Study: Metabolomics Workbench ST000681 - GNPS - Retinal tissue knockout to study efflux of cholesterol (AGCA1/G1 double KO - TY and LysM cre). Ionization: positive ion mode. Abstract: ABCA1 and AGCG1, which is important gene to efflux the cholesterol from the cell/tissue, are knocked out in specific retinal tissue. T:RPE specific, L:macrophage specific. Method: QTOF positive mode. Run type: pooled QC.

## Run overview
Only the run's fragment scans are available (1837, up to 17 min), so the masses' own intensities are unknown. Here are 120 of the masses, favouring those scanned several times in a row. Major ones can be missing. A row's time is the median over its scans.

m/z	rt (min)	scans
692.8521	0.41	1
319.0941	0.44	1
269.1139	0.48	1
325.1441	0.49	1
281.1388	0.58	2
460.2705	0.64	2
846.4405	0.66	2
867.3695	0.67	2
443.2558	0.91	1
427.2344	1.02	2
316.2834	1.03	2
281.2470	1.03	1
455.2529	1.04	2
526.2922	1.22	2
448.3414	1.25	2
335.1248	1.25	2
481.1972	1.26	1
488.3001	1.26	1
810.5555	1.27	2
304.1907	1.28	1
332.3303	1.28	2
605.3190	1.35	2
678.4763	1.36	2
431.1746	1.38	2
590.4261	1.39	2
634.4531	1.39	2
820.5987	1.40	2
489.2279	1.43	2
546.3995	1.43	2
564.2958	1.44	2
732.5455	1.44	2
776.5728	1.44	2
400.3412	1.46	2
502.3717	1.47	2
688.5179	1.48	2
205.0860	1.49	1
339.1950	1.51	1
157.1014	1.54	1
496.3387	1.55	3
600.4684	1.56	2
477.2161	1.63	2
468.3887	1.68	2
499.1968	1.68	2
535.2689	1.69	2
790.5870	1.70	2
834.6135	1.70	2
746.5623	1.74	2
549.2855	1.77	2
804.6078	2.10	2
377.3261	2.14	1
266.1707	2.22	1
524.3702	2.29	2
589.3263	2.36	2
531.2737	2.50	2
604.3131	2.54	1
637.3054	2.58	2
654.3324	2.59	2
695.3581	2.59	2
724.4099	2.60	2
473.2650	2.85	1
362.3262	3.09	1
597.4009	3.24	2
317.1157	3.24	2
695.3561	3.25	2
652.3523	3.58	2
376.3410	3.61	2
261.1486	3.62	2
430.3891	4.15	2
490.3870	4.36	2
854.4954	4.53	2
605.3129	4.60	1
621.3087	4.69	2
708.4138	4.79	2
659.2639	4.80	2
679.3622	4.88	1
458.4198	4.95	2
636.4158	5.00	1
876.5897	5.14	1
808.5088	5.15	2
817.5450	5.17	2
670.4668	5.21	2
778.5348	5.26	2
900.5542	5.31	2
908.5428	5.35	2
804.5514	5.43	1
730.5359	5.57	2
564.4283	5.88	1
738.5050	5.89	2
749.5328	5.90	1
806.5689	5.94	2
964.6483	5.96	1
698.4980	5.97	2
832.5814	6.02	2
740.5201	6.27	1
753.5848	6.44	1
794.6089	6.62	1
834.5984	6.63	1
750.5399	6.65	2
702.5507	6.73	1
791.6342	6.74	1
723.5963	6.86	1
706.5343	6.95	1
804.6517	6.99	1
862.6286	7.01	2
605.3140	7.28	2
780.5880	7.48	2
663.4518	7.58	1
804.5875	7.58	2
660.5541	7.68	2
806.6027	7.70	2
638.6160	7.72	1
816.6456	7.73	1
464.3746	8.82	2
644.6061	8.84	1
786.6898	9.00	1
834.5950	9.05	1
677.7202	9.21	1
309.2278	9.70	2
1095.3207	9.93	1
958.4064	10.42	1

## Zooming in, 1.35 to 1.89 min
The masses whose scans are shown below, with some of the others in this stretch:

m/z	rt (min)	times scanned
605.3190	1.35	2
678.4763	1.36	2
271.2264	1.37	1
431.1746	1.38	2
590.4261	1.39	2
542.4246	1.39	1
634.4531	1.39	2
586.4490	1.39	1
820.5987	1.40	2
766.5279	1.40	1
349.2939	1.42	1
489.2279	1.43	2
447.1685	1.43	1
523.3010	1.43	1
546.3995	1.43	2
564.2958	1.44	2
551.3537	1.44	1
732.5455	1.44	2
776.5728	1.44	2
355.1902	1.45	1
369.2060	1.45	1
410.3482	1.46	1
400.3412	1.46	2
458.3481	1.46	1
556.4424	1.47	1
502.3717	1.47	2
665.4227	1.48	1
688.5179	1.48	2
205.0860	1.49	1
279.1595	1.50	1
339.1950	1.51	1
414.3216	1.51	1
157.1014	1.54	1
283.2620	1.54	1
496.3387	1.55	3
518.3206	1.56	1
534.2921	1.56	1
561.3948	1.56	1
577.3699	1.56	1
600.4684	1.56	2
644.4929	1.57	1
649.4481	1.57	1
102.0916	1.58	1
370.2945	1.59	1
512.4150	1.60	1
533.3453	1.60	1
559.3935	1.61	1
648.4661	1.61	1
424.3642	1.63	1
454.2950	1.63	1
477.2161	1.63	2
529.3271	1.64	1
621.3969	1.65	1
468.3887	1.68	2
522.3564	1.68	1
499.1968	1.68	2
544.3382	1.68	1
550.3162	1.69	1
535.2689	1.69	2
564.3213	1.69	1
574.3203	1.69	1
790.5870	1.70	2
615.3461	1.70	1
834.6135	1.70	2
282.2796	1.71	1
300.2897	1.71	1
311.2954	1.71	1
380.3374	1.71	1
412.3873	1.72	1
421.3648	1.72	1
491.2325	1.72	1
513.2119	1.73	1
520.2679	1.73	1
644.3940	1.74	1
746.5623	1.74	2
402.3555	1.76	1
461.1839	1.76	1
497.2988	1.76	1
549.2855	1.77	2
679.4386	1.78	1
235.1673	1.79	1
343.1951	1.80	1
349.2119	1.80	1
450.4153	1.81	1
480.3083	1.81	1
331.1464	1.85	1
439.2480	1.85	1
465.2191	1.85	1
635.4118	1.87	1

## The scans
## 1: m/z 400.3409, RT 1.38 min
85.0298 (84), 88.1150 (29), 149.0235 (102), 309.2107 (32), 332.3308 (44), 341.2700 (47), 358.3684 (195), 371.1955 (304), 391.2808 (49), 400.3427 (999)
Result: The ion is C23H46NO4+.

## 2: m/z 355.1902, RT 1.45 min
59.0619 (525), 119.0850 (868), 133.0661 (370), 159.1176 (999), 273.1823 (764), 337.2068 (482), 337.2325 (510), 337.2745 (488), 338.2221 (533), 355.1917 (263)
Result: Best ion formula, uncertain: C22H27O4+.

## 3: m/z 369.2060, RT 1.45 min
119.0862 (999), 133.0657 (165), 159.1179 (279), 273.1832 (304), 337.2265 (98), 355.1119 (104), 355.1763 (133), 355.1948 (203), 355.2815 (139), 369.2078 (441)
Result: Best ion formula, uncertain: C23H29O4+. This scan alone may not settle the call.

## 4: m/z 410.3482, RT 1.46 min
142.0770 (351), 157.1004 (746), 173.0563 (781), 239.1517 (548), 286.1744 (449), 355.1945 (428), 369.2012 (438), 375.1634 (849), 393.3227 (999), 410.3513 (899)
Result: Best ion formula, uncertain: C21H48NO6+. This scan alone may not settle the call. Much of the strong signal is not assigned to this ion.

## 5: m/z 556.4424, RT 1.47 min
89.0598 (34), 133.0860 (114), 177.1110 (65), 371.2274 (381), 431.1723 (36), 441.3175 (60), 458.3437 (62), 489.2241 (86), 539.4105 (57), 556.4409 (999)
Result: Ion C28H62NO9+, likely [M+NH4]+ of C28H58O9; structure open. This scan alone may not settle the call.
Possible structures for C28H58O9 [M+NH4]+ (probability): 0.43 Octaethylene glycol monododecyl ether, CCCCCCCCCCCCOCCOCCOCCOCCOCCOCCOCCOCCO | 0.03 CCCCCCCCCCC(C)OCCOCCOCCOCCOCCOCCOCCOCCO (in silico) | 0.54 not listed

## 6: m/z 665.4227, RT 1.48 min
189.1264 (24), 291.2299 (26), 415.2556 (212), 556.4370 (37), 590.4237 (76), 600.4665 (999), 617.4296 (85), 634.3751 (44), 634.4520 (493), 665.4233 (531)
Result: The ion is C32H66KO11+. This ion alone may not settle the call. Much of the strong signal is not assigned to this ion.

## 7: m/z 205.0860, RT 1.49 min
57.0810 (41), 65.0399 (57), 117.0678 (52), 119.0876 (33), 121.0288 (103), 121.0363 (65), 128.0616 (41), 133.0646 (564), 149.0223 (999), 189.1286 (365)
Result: Best ion formula, uncertain: C12H13O3+. This scan alone may not settle the call.

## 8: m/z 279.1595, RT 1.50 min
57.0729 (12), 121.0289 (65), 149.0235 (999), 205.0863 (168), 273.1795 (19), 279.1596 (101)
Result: Tentatively Dibutyl phthalate, CCCCOC(=O)c1ccccc1C(=O)OCCCC or a related isomer (C16H22O4, [M+H]+). Likely class: Benzene and substituted derivatives.
Possible structures for C16H22O4 [M+H]+ (probability): 0.41 Dibutyl phthalate, CCCCOC(=O)c1ccccc1C(=O)OCCCC | 0.07 Octyl hydrogen phthalate, CCCCCCCCOC(=O)c1ccccc1C(=O)O | 0.07 Butyl isobutyl phthalate, CCCCOC(=O)c1ccccc1C(=O)OCC(C)C | 0.45 not listed

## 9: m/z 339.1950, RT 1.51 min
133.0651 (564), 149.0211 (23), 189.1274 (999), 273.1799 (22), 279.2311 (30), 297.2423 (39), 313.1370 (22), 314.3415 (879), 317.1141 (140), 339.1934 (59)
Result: Best ion formula, uncertain: C22H27O3+.

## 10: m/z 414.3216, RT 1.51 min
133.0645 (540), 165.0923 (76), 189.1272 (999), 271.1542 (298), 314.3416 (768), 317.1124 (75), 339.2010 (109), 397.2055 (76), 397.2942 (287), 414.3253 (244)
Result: Ranked ion formulas (unconfirmed): C23H44NO5+, score 0.82. Fragments with one fitting formula: 165.0923 C10H13O2+.

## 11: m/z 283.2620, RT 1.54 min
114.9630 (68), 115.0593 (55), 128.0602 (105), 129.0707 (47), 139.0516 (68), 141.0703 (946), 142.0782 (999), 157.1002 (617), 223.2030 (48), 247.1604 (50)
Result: Best ion formula, uncertain: C18H35O2+. This scan alone may not settle the call.

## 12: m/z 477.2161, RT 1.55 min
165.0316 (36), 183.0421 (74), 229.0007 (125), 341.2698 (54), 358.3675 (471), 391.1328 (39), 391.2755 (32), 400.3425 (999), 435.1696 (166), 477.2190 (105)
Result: Best ion formula, uncertain: C22H39O7P2+. This scan alone may not settle the call. Much of the strong signal is not assigned to this ion.

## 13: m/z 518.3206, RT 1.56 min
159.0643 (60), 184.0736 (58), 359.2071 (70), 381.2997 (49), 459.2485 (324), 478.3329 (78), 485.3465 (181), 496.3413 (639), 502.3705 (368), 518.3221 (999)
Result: The ion is C24H50NNaO7P+.

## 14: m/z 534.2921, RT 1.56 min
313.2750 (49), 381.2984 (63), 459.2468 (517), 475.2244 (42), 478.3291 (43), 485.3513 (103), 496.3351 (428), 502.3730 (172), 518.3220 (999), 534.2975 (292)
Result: Best ion formula, uncertain: C24H50KNO7P+. This ion alone may not settle the call. Much of the strong signal is not assigned to this ion.

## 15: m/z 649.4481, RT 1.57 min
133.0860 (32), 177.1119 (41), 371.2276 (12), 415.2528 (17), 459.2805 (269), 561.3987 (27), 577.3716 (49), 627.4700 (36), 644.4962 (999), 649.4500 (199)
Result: The ion is C32H66NaO11+. This ion alone may not settle the call. Much of the strong signal is not assigned to this ion.

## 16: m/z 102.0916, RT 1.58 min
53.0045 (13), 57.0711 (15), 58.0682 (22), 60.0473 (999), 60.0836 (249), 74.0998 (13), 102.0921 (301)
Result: Best ion formula, uncertain: C5H12NO+. Much of the strong signal is not assigned to this ion.

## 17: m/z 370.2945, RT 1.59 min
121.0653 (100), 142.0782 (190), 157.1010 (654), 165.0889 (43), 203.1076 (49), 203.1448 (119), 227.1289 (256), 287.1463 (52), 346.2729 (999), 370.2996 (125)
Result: Fragments with one fitting formula: 157.1010 C12H13+, 121.0653 C8H9O+.

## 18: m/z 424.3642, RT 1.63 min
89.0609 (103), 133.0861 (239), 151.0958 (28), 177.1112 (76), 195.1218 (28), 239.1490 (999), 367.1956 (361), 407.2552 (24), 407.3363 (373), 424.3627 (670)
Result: [M+NH4]+ of C22H46O6; probably Laureth-5, CCCCCCCCCCCCOCCOCCOCCOCCOCCO or a near isomer.

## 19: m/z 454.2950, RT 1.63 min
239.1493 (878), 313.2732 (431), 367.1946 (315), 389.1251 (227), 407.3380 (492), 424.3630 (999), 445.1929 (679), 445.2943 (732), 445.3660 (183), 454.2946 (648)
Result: Best ion formula, uncertain: C21H45NO7P+. Much of the strong signal is not assigned to this ion.

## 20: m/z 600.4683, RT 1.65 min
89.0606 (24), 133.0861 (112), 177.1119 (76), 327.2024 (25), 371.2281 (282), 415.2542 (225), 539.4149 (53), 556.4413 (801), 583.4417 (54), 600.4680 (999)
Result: The ion is C30H66NO10+.

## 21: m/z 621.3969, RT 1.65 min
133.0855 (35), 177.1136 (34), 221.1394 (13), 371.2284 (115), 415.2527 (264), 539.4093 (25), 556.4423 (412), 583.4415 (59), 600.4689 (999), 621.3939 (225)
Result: The ion is C30H62KO10+. This ion alone may not settle the call. Much of the strong signal is not assigned to this ion.

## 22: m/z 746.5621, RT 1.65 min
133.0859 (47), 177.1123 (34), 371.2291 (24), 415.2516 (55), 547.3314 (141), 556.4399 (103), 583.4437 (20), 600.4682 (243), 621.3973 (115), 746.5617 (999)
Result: Ion C37H80NO13+, likely [M+NH4]+ of C37H76O13; structure open.

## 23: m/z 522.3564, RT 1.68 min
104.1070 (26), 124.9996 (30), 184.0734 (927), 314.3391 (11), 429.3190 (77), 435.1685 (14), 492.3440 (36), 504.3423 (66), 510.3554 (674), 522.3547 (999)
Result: Fragments are those of a lysophosphatidylcholine. Mass fits LPC 18:1, C26H52NO7P, as [M+H]+. Double-bond position and branching are not determined.

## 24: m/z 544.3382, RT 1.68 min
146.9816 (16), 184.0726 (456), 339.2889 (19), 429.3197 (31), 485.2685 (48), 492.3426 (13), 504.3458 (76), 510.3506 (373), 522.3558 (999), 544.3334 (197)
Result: Appears at about the same time as scan 23, and together they fit one molecule, C26H52NO7P, as [M+H]+ there and [M+Na]+ here. That would make the ion C26H52NNaO7P+.

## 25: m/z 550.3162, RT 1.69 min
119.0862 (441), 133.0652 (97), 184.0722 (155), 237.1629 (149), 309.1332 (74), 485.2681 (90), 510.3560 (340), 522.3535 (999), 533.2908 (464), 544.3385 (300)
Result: Mass differences fit NH3 to 533.2908. Fragments with one fitting formula: 119.0862 C9H11+.

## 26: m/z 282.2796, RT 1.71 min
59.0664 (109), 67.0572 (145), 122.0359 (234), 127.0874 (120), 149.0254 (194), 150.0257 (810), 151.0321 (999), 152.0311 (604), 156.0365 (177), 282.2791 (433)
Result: Best ion formula, uncertain: C18H36NO+. This ion alone may not settle the call. Much of the strong signal is not assigned to this ion.

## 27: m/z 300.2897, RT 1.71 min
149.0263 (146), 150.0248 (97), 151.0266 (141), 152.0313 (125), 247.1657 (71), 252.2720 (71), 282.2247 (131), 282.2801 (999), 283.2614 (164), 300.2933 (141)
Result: Ion C18H38NO2+, likely [M+H]+ of C18H37NO2; structure open.

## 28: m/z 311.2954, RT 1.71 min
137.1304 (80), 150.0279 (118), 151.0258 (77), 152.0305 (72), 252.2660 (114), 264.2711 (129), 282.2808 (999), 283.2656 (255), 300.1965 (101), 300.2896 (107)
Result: Best ion formula, uncertain: C20H39O2+. This scan alone may not settle the call. Much of the strong signal is not assigned to this ion.

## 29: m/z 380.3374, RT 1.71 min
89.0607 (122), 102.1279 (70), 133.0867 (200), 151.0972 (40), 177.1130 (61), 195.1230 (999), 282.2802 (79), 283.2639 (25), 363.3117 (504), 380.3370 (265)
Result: [M+NH4]+ of C20H42O5; probably 3,6,9,12-Tetraoxatetracosan-1-ol, CCCCCCCCCCCCOCCOCCOCCOCCO or a near isomer.

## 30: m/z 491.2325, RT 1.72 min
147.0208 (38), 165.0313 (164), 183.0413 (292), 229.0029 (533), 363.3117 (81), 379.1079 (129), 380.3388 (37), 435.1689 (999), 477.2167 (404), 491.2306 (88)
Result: Best ion formula, uncertain: C23H41O7P2+.

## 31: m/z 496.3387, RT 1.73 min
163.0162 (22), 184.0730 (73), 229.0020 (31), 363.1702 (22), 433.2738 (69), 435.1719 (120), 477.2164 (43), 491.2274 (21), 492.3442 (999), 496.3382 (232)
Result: The ion is C24H51NO7P+. Much of the strong signal is not assigned to this ion.

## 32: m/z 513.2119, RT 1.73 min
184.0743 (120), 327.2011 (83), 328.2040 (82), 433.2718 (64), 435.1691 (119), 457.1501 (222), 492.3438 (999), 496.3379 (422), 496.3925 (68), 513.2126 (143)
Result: Mass differences fit C4H8 to 457.1501, C6H6 to 435.1691.

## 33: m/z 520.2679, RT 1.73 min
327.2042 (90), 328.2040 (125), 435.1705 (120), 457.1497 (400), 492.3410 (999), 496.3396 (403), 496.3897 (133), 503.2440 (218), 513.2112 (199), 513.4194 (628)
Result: Mass differences fit NH3 to 503.2440.

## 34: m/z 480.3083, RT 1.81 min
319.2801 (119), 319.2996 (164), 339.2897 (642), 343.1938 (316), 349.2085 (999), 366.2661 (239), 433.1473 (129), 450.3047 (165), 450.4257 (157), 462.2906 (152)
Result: Best ion formula, uncertain: C23H47NO7P+.

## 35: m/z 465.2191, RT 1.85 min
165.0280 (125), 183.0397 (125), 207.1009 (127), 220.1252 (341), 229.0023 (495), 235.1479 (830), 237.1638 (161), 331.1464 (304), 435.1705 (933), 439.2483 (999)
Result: Unassigned.

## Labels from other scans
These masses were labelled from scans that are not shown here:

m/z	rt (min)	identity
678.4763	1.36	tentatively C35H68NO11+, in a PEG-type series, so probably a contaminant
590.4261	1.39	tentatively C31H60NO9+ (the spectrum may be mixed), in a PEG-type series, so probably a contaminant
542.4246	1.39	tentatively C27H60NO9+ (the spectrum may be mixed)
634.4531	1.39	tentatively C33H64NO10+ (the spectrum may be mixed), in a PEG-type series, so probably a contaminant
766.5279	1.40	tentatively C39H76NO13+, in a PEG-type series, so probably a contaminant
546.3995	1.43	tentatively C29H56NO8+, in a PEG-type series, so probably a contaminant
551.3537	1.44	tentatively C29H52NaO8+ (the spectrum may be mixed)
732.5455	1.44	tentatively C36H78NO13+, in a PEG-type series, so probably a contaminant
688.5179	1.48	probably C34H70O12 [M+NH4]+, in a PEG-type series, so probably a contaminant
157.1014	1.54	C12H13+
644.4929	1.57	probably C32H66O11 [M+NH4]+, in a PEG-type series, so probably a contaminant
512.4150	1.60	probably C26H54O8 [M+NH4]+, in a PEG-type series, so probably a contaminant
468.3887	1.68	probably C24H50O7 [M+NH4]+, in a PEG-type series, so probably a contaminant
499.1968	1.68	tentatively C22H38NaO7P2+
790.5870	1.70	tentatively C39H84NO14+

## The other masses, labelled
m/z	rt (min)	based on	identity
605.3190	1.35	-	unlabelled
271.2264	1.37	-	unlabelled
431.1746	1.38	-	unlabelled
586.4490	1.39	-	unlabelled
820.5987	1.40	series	probably an ethoxylated polymer, in a series 44.026 Da apart in neutral mass
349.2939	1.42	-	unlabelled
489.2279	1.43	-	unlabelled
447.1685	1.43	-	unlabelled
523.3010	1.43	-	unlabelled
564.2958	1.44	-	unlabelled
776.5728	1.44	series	probably an ethoxylated polymer, in a series 44.026 Da apart in neutral mass
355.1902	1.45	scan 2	tentatively C22H27O4+
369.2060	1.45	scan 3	tentatively C23H29O4+
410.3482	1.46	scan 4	tentatively C21H48NO6+ (the spectrum may be mixed)
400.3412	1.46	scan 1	probably C23H46NO4+
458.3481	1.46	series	probably an ethoxylated polymer, in a series 44.026 Da apart in neutral mass
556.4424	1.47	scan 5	probably C28H58O9 [M+NH4]+, in a PEG-type series, so probably a contaminant
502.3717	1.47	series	probably an ethoxylated polymer, in a series 44.026 Da apart in neutral mass
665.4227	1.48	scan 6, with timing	probably [M+K]+ of the molecule that gives 644.4929 (C32H66O11), in a PEG-type series, so probably a contaminant
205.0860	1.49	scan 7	tentatively C12H13O3+
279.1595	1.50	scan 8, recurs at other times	tentatively Dibutyl phthalate or an isomer, C16H22O4 [M+H]+, usually a lab contaminant (perhaps background, or a peak's tail)
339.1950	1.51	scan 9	tentatively C22H27O3+
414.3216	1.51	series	probably an ethoxylated polymer, in a series 44.026 Da apart in neutral mass
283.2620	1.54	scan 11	tentatively C18H35O2+
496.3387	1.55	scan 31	probably C24H51NO7P+ (the spectrum may be mixed)
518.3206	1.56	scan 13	probably C24H50NNaO7P+
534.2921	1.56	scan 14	tentatively C24H50KNO7P+ (the spectrum may be mixed)
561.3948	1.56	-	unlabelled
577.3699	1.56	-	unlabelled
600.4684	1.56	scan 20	probably C30H66NO10+, in a PEG-type series, so probably a contaminant
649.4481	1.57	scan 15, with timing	probably [M+Na]+ of the molecule that gives 644.4929 (C32H66O11), in a PEG-type series, so probably a contaminant
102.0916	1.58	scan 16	tentatively C5H12NO+ (the spectrum may be mixed)
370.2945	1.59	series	probably an ethoxylated polymer, in a series 44.026 Da apart in neutral mass
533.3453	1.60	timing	probably [M+K]+ of the molecule that gives 512.4150 (C26H54O8), in a PEG-type series, so probably a contaminant
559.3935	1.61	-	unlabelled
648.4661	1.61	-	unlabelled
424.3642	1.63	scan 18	likely Laureth-5 or an isomer, C22H46O6 [M+NH4]+, usually a lab contaminant
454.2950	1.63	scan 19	tentatively C21H45NO7P+ (the spectrum may be mixed)
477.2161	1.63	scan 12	tentatively C22H39O7P2+ (the spectrum may be mixed)
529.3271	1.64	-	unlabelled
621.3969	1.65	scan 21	probably C30H62KO10+ (the spectrum may be mixed)
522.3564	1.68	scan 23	LPC 18:1, C26H52NO7P [M+H]+
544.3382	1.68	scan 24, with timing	probably [M+Na]+ of the molecule that gives 522.3564 (LPC 18:1)
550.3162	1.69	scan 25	unlabelled
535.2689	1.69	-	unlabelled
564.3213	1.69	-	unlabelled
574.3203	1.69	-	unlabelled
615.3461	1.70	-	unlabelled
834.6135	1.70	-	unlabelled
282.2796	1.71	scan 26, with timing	probably [M+H-H2O]+ of the molecule that gives 300.2897 (C18H37NO2)
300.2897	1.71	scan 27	probably C18H37NO2 [M+H]+
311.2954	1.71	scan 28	tentatively C20H39O2+ (the spectrum may be mixed)
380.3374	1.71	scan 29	likely 3,6,9,12-Tetraoxatetracosan-1-ol or an isomer, C20H42O5 [M+NH4]+, usually a lab contaminant
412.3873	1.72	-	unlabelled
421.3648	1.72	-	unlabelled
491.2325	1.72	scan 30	tentatively C23H41O7P2+
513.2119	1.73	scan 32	unlabelled
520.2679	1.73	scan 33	unlabelled
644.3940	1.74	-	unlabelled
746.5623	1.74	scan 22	probably C37H76O13 [M+NH4]+
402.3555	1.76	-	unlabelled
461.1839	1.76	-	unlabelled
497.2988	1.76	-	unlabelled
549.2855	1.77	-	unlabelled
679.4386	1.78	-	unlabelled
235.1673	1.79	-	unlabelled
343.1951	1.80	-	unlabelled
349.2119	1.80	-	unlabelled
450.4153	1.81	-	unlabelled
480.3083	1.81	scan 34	tentatively C23H47NO7P+
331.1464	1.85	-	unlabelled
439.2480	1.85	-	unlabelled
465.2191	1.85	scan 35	unlabelled
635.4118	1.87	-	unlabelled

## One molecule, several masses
- At 1.57 min, 3 masses probably come from one molecule, C32H66O11, in a PEG-type series, so probably a contaminant: 644.4929 [M+NH4]+, 649.4481 [M+Na]+ and 665.4227 [M+K]+.
- At 1.60 min, 2 masses probably come from one molecule, C26H54O8, in a PEG-type series, so probably a contaminant: 512.4150 [M+NH4]+ and 533.3453 [M+K]+.
- At 1.68 min, 2 masses probably come from one molecule, LPC 18:1 (C26H52NO7P): 522.3564 [M+H]+ and 544.3382 [M+Na]+.
- At 1.71 min, 2 masses probably come from one molecule, C18H37NO2: 300.2897 [M+H]+ and 282.2796 [M+H-H2O]+.